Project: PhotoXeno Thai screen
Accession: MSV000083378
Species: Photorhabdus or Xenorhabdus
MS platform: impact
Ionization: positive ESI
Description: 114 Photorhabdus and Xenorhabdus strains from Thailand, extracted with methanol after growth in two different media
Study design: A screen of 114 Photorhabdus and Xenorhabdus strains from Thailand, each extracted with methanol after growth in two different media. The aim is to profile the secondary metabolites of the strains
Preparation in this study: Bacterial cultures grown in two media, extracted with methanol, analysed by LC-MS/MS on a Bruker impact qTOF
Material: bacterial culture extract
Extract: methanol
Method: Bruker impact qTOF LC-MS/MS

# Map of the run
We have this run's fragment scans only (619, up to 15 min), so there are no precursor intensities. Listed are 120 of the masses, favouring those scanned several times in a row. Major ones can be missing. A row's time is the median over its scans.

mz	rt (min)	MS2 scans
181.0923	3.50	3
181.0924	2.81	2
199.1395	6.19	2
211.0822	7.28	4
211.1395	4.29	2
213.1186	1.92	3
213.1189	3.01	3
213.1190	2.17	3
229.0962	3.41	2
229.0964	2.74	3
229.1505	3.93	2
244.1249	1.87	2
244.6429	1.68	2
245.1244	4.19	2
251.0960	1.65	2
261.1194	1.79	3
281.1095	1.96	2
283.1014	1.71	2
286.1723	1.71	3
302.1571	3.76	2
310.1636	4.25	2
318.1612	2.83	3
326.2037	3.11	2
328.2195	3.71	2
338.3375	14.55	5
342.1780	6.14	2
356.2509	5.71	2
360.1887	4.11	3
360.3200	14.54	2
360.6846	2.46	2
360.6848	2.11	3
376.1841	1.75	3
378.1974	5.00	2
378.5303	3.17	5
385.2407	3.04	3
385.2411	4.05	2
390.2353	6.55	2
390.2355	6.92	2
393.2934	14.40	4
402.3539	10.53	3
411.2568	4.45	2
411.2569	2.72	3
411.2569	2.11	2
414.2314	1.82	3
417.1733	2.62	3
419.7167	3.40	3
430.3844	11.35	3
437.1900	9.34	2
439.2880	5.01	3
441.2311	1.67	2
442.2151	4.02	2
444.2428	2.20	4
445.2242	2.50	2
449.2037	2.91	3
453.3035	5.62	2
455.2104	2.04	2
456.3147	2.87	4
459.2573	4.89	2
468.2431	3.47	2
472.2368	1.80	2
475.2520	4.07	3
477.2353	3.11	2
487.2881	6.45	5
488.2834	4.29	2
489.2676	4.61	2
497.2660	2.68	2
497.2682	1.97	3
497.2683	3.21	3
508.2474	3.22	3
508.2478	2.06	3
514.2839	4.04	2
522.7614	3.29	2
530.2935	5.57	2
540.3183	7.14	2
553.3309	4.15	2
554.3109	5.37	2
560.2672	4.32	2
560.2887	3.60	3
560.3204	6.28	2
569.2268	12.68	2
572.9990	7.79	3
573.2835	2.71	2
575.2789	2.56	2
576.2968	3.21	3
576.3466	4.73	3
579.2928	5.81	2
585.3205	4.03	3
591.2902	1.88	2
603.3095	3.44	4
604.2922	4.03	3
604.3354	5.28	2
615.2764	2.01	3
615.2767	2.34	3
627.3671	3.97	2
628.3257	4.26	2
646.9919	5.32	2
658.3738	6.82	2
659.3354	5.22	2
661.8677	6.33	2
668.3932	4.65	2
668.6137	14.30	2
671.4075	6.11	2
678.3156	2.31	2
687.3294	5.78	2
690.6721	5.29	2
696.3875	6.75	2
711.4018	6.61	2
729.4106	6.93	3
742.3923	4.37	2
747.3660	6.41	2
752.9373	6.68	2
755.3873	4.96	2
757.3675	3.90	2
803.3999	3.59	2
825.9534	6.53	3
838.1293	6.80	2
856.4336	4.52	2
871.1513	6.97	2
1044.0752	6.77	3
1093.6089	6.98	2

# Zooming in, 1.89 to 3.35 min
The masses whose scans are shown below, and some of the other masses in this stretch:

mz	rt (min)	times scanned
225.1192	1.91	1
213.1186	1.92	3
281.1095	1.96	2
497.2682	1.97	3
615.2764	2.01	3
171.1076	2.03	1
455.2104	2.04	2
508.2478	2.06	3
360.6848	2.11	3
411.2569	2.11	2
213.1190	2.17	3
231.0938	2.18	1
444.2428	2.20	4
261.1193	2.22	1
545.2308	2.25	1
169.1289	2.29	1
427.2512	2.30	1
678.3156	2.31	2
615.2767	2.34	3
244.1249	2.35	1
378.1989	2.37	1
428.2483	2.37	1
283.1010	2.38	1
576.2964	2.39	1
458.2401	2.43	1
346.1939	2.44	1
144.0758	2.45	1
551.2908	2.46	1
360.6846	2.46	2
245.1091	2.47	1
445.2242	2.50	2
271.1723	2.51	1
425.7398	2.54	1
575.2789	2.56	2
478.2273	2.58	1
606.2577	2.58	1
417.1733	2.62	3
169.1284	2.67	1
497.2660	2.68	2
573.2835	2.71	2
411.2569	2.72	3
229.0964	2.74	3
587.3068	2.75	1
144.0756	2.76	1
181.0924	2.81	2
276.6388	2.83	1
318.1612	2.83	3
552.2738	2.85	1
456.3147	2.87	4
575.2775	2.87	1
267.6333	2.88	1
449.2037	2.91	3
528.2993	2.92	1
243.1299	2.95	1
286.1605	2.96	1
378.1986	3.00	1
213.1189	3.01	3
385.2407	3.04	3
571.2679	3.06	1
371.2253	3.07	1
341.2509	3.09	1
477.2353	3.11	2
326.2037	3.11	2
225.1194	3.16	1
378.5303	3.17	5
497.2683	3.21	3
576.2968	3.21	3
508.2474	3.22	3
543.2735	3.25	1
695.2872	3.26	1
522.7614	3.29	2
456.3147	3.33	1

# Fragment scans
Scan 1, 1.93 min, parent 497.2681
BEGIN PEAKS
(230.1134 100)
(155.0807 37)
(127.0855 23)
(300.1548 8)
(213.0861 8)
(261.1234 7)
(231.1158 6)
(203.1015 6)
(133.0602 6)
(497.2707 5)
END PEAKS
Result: Fragment formulas: 230.1134 C9H16N3O4+, 155.0807 C7H11N2O2+, 133.0602 C4H9N2O3+, 127.0855 C6H11N2O+. [M+H]+ of C22H36N6O7; a weak lead is CCC(C)C(NC(=O)C1CCCN1C(=O)CN)C(=O)N1CCCC1C(=O)NC(CC(N)=O)C(=O)O or something close to it. (p = 0.52) Class: Polypeptides.

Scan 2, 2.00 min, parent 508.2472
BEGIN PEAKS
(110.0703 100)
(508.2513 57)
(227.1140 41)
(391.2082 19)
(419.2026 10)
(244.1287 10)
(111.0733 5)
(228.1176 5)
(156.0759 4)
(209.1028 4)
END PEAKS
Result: Fragments: 419.2026 C19H27N6O5+, 391.2082 C18H27N6O4+, 156.0759 C6H10N3O2+, 110.0703 C5H8N3+. Likely formula C22H33N7O7 ([M+H]+, ion C22H34N7O7+). (p = 0.90).
Structure candidates for C22H33N7O7 [M+H]+, most likely first:
- CCC(C)C(NC(=O)CNC(=O)C1CCC(=O)N1)C(=O)NC(Cc1cnc[nH]1)C(=O)NC(C)C(=O)O (in silico) 0.21
- something else 0.79

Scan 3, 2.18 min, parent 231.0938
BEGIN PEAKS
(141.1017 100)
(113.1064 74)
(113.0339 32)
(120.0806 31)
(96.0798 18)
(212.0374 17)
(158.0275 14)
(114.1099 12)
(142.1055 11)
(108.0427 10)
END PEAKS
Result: Not annotated.

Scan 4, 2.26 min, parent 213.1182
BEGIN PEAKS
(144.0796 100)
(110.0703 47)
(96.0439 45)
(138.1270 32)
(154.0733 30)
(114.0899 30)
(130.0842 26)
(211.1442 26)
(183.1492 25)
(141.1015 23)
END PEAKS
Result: No annotation.

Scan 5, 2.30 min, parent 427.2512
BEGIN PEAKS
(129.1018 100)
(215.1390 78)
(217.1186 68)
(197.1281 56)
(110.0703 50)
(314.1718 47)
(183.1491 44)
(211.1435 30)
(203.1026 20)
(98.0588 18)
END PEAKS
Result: Likely formula C20H34N4O6 ([M+H]+, ion C20H35N4O6+). (p = 0.91). Class: Polypeptides. This scan alone may not settle the call.
Structure candidates for C20H34N4O6 [M+H]+, most likely first:
- CCC(C)C(N)C(=O)N1CCCC1C(=O)N1CCCC1C(=O)NC(C(=O)O)C(C)O (in silico) 0.07
- CC(C)CC(N)C(=O)N1CCCC1C(=O)N1CCCC1C(=O)NC(C(=O)O)C(C)O (in silico) 0.04
- something else 0.89

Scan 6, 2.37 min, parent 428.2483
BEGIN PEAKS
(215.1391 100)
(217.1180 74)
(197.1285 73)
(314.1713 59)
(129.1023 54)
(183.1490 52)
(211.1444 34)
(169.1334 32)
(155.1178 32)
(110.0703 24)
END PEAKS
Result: Unassigned.

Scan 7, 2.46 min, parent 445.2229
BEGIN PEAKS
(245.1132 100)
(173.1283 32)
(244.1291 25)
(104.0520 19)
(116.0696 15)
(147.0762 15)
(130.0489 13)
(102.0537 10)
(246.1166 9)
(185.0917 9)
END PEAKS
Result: Low-mass fragments fit 116.0696 C5H10NO2+, 102.0537 C4H8NO2+. Formula candidates: C23H33N4O3S+, score 0.09.

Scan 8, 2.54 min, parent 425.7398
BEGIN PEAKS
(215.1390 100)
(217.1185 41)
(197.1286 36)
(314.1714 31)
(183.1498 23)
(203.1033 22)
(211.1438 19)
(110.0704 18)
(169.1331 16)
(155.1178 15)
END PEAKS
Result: Unknown.

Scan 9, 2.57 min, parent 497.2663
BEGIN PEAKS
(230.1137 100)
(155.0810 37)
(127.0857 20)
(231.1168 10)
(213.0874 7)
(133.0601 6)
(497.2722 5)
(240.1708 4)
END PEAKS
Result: Assigned product ions: 155.0810 C7H11N2O2+, 133.0601 C4H9N2O3+, 127.0857 C6H11N2O+. [M+H]+ of C22H36N6O7; a weak lead is CCC(C)C(NC(=O)C1CCCN1C(=O)CN)C(=O)N1CCCC1C(=O)NC(CC(N)=O)C(=O)O or something close to it. (p = 0.52)

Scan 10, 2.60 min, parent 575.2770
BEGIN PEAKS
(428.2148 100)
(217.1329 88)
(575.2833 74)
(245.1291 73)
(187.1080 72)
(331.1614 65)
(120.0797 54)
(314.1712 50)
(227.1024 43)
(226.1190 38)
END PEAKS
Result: Assigned ions: 217.1329 C13H17N2O+, 187.1080 C8H15N2O3+. [M+H]+ of C27H38N6O8; probably NC(=O)CCC(NC(=O)C1CCCN1C(=O)C1CCCN1C(=O)C(N)Cc1ccccc1)C(=O)NC(CO)C(=O)O or a near isomer. (p = 0.73)

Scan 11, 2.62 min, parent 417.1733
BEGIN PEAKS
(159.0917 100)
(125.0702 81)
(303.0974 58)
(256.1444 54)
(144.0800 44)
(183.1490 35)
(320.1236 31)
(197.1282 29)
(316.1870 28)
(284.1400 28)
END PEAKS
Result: Peaks explained: 303.0974 C15H15N2O5+, 256.1444 C15H18N3O+, 159.0917 C10H11N2+, 125.0702 C6H9N2O+. [M+H]+ of C20H24N4O6; probably O=C(O)CC(NC(=O)C(Cc1c[nH]c2ccccc12)NC(=O)C1CCCN1)C(=O)O or a near isomer. (p = 0.72)

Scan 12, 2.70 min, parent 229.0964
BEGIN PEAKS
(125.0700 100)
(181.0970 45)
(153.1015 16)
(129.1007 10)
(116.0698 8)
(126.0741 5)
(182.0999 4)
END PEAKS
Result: Fragment formulas: 181.0970 C9H13N2O2+, 153.1015 C8H13N2O+, 125.0700 C6H9N2O+. [M+H]+ of C10H16N2O2S; a weak lead is cyclo(methionylpropyl), CSCCC1NC(=O)C2CCCN2C1=O or something close to it. (p = 0.54)

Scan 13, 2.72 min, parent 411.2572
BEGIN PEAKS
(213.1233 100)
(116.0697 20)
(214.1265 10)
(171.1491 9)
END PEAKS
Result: Assigned product ions: 213.1233 C10H17N2O3+, 171.1491 C9H19N2O+, 116.0697 C5H10NO2+. [M+H]+ of C20H34N4O5; probably CC(C)C(N)C(=O)NC(C(=O)N1CCCC1C(=O)N1CCCC1C(=O)O)C(C)C or a near isomer. (p = 0.78)

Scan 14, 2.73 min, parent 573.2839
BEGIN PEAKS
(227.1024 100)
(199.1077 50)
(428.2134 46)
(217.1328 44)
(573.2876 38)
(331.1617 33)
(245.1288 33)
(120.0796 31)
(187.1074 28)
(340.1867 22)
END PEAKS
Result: Peaks explained: 217.1328 C13H17N2O+, 199.1077 C9H15N2O3+, 187.1074 C8H15N2O3+. Likely formula C24H40N6O10 ([M+H]+, ion C24H41N6O10+). (p = 0.89)

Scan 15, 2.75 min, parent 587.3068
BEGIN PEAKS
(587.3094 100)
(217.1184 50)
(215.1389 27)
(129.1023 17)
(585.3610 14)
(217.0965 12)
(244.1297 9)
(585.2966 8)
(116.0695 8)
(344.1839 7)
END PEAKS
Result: Low-mass fragments fit 116.0695 C5H10NO2+.

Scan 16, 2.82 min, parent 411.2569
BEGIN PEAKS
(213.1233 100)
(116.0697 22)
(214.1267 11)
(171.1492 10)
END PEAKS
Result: [M+H]+ of C20H34N4O5; probably CC(C)C(N)C(=O)NC(C(=O)N1CCCC1C(=O)N1CCCC1C(=O)O)C(C)C or a near isomer. (p = 0.78)

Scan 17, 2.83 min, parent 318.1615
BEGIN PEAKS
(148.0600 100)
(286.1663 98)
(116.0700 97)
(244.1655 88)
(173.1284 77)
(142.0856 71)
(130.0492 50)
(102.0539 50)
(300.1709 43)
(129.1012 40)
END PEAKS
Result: Low-mass fragments fit 116.0700 C5H10NO2+, 102.0539 C4H8NO2+.

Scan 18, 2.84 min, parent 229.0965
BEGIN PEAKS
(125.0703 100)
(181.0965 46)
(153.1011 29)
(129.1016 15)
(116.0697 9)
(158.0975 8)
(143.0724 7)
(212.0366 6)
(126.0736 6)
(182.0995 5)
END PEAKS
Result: Likely formula C10H16N2O2S ([M+H]+, ion C10H17N2O2S+). This scan alone may not settle the call. (p = 0.74).
Structure candidates for C10H16N2O2S [M+H]+, most likely first:
- cyclo(methionylpropyl), CSCCC1NC(=O)C2CCCN2C1=O 0.38
- something else 0.62

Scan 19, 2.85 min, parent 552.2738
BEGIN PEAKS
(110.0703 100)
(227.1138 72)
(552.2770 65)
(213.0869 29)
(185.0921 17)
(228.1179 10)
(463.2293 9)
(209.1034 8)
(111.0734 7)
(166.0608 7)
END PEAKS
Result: Fragment formulas: 463.2293 C21H31N6O6+, 185.0921 C8H13N2O3+, 110.0703 C5H8N3+. Likely formula C24H37N7O8 ([M+H]+, ion C24H38N7O8+). (p = 0.76)

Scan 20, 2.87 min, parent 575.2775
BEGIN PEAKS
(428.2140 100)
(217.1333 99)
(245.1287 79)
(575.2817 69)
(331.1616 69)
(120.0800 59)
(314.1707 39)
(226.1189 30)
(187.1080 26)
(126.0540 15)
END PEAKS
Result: Fragment formulas: 217.1333 C13H17N2O+, 187.1080 C8H15N2O3+, 126.0540 C6H8NO2+. [M+H]+ of C27H38N6O8; probably NC(=O)CCC(NC(=O)C1CCCN1C(=O)C1CCCN1C(=O)C(N)Cc1ccccc1)C(=O)NC(CO)C(=O)O or a near isomer. (p = 0.75) Class: Polypeptides.

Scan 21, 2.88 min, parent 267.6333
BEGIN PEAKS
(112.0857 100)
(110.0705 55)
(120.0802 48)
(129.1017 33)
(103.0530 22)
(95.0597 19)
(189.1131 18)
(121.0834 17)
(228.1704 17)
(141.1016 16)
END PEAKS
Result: No confident match or formula.

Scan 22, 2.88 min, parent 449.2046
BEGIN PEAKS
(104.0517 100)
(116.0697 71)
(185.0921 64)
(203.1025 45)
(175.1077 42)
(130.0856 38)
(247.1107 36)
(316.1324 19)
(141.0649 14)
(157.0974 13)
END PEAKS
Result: Peaks explained: 185.0921 C8H13N2O3+, 116.0697 C5H10NO2+, 104.0517 C4H10NS+. [M+H]+ of C18H32N4O7S; a weak lead is CSCCC(NC(=O)C(NC(=O)C(N)C(C)O)C(C)O)C(=O)N1CCCC1C(=O)O or something close to it. (p = 0.58) Class: Carboxylic acids and derivatives.

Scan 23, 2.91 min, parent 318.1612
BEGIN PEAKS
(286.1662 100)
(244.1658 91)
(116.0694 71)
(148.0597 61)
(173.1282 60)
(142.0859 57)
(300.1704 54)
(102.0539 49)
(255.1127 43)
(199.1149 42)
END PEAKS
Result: Ion formula probably C13H24N3O6+. The call may need more than this one scan. (p = 0.53)

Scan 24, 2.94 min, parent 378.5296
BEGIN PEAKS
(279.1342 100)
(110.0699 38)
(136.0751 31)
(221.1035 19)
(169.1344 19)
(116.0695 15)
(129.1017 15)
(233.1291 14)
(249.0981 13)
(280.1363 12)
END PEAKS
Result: Low-mass fragments fit 169.1344 C9H17N2O+, 116.0695 C5H10NO2+.

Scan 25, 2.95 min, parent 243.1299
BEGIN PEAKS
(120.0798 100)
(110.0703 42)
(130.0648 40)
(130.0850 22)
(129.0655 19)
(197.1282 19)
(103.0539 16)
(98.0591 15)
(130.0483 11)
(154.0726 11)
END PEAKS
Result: Formula candidates: C11H19N2O4+, score 0.25.

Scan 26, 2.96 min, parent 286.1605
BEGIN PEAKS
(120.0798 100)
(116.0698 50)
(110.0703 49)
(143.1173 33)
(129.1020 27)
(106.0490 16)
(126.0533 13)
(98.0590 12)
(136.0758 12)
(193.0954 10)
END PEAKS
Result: Low-mass fragments fit 116.0698 C5H10NO2+, 106.0490 C3H8NO3+.

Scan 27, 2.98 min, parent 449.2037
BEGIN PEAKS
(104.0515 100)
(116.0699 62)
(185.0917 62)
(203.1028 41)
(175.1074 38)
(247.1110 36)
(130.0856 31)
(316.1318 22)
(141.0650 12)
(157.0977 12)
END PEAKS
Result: Fragments: 203.1028 C8H15N2O4+, 185.0917 C8H13N2O3+, 175.1074 C7H15N2O3+, 130.0856 C6H12NO2+, 116.0699 C5H10NO2+, 104.0515 C4H10NS+. [M+H]+ of C18H32N4O7S; a weak lead is CSCCC(NC(=O)C(NC(=O)C(N)C(C)O)C(C)O)C(=O)N1CCCC1C(=O)O or something close to it. (p = 0.58)

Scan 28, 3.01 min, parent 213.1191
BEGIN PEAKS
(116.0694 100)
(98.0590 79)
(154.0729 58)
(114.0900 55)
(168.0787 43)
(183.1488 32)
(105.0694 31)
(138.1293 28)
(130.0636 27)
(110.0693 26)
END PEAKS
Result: Low-mass fragments fit 116.0694 C5H10NO2+.

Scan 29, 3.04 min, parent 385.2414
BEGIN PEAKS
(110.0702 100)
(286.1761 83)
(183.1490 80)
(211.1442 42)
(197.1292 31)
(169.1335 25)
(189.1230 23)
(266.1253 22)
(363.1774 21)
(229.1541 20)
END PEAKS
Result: Fragment formulas: 286.1761 C13H24N3O4+, 211.1442 C11H19N2O2+, 110.0702 C5H8N3+. Likely formula C18H32N4O5 ([M+H]+, ion C18H33N4O5+). (p = 0.89) Class: Polypeptides.

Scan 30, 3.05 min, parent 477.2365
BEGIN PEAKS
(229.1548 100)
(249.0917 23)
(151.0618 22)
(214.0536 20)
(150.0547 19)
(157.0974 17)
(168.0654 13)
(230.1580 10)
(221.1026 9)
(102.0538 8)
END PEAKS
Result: Fragments: 214.0536 C9H12NO3S+, 150.0547 C8H8NO2+. Likely formula C20H36N4O7S ([M+H]+, ion C20H37N4O7S+). (p = 0.89).
Structure candidates for C20H36N4O7S [M+H]+, most likely first:
- CCC(C)C(NC(=O)C1CCCN1C(=O)C(CCS(C)=O)NC(=O)C(N)C(C)O)C(=O)O (in silico) 0.08
- CC(C)CC(NC(=O)C1CCCN1C(=O)C(CCS(C)=O)NC(=O)C(N)C(C)O)C(=O)O (in silico) 0.03
- something else 0.89

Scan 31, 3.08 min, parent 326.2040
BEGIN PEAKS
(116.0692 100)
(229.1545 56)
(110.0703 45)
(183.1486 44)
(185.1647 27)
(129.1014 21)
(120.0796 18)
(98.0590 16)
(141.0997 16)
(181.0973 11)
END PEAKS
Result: Assigned ions: 185.1647 C10H21N2O+, 116.0692 C5H10NO2+, 110.0703 C5H8N3+. Likely formula C16H27N3O4 ([M+H]+, ion C16H28N3O4+). (p = 0.78)

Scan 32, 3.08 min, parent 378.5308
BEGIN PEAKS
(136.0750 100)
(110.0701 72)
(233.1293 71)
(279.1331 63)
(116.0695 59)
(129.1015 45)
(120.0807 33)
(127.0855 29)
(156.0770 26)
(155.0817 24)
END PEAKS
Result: Low-mass fragments fit 116.0695 C5H10NO2+.

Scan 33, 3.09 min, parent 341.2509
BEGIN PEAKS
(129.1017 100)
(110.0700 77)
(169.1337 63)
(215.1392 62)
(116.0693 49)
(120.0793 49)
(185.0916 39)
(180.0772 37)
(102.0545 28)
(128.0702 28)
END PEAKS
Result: Low-mass fragments fit 116.0693 C5H10NO2+, 102.0545 C4H8NO2+. Formula candidates: C17H33N4O3+, score 0.16.

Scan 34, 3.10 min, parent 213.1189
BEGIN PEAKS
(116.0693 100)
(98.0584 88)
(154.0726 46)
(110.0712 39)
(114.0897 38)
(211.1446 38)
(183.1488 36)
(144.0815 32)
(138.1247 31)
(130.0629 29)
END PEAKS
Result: Low-mass fragments fit 116.0693 C5H10NO2+.

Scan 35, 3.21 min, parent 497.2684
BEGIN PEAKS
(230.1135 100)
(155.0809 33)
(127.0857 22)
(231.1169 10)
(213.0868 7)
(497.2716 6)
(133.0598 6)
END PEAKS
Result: Peaks explained: 155.0809 C7H11N2O2+, 133.0598 C4H9N2O3+, 127.0857 C6H11N2O+. [M+H]+ of C22H36N6O7; a weak lead is CCC(C)C(NC(=O)C1CCCN1C(=O)CN)C(=O)N1CCCC1C(=O)NC(CC(N)=O)C(=O)O or something close to it. (p = 0.52) Class: Polypeptides.

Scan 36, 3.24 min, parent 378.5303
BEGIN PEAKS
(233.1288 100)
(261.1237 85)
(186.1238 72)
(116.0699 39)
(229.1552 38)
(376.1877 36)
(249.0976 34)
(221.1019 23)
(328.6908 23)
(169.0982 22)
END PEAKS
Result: Low-mass fragments fit 116.0699 C5H10NO2+.

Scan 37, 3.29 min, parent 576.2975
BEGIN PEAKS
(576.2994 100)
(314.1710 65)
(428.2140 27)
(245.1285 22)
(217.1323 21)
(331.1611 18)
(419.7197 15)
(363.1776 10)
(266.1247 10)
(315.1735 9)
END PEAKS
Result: Ion formula probably C28H42N5O8+. This scan alone may not settle the call. (p = 0.65)

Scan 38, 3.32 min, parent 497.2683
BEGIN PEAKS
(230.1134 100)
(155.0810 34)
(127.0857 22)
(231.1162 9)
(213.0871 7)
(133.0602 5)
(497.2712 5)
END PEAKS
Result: Fragment formulas: 230.1134 C9H16N3O4+, 155.0810 C7H11N2O2+, 127.0857 C6H11N2O+. [M+H]+ of C22H36N6O7; a weak lead is CCC(C)C(NC(=O)C1CCCN1C(=O)CN)C(=O)N1CCCC1C(=O)NC(CC(N)=O)C(=O)O or something close to it. (p = 0.52)

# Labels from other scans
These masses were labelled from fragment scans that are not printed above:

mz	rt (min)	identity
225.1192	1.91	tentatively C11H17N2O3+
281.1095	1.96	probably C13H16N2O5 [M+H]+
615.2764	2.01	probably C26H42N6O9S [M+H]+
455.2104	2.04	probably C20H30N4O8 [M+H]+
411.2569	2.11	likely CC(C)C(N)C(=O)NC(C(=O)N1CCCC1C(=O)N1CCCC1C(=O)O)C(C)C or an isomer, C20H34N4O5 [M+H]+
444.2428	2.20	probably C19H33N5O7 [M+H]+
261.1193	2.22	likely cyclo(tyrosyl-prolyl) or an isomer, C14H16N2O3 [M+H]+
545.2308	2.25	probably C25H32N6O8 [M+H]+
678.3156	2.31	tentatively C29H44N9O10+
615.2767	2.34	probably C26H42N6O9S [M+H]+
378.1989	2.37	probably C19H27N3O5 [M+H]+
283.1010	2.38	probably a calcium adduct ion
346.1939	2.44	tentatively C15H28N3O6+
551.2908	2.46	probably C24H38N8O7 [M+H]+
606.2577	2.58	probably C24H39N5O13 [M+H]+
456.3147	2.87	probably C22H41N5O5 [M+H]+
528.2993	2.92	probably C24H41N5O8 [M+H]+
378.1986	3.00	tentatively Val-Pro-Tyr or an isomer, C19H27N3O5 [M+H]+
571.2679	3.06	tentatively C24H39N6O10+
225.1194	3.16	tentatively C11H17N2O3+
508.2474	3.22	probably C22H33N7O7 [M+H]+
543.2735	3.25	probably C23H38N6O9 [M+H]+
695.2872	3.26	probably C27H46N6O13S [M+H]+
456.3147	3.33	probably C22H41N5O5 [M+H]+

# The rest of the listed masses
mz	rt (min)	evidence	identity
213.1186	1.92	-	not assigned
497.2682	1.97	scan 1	tentatively CCC(C)C(NC(=O)C1CCCN1C(=O)CN)C(=O)N1CCCC1C(=O)NC(CC(N)=O)C(=O)O or an isomer, C22H36N6O7 [M+H]+
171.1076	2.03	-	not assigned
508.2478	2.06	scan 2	probably C22H33N7O7 [M+H]+
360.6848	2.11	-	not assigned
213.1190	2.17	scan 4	not assigned
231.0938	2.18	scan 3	not assigned
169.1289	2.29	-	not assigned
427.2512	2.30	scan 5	probably C20H34N4O6 [M+H]+
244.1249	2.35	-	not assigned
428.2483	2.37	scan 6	not assigned
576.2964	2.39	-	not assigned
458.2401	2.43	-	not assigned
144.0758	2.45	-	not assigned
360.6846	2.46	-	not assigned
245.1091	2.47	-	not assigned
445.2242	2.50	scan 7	not assigned
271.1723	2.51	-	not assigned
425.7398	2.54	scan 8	not assigned
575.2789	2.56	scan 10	likely NC(=O)CCC(NC(=O)C1CCCN1C(=O)C1CCCN1C(=O)C(N)Cc1ccccc1)C(=O)NC(CO)C(=O)O or an isomer, C27H38N6O8 [M+H]+
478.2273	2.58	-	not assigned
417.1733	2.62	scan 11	likely O=C(O)CC(NC(=O)C(Cc1c[nH]c2ccccc12)NC(=O)C1CCCN1)C(=O)O or an isomer, C20H24N4O6 [M+H]+
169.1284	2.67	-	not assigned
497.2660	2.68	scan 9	tentatively CCC(C)C(NC(=O)C1CCCN1C(=O)CN)C(=O)N1CCCC1C(=O)NC(CC(N)=O)C(=O)O or an isomer, C22H36N6O7 [M+H]+
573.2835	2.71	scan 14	probably C24H40N6O10 [M+H]+
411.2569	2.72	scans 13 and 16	likely CC(C)C(N)C(=O)NC(C(=O)N1CCCC1C(=O)N1CCCC1C(=O)O)C(C)C or an isomer, C20H34N4O5 [M+H]+
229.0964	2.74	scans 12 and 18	tentatively cyclo(methionylpropyl) or an isomer, C10H16N2O2S [M+H]+
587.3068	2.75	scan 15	not assigned
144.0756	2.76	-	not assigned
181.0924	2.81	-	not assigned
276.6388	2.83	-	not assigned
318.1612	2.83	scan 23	tentatively C13H24N3O6+
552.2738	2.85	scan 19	probably C24H37N7O8 [M+H]+
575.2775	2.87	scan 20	likely NC(=O)CCC(NC(=O)C1CCCN1C(=O)C1CCCN1C(=O)C(N)Cc1ccccc1)C(=O)NC(CO)C(=O)O or an isomer, C27H38N6O8 [M+H]+
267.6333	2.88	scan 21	not assigned
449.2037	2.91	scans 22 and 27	tentatively CSCCC(NC(=O)C(NC(=O)C(N)C(C)O)C(C)O)C(=O)N1CCCC1C(=O)O or an isomer, C18H32N4O7S [M+H]+
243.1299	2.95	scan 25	not assigned
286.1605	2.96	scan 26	not assigned
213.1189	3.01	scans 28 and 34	not assigned
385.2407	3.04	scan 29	probably C18H32N4O5 [M+H]+
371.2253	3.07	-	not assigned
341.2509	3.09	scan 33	not assigned
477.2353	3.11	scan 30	probably C20H36N4O7S [M+H]+
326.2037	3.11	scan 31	probably C16H27N3O4 [M+H]+
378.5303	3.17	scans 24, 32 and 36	not assigned
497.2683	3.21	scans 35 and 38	tentatively CCC(C)C(NC(=O)C1CCCN1C(=O)CN)C(=O)N1CCCC1C(=O)NC(CC(N)=O)C(=O)O or an isomer, C22H36N6O7 [M+H]+
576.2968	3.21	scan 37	tentatively C28H42N5O8+
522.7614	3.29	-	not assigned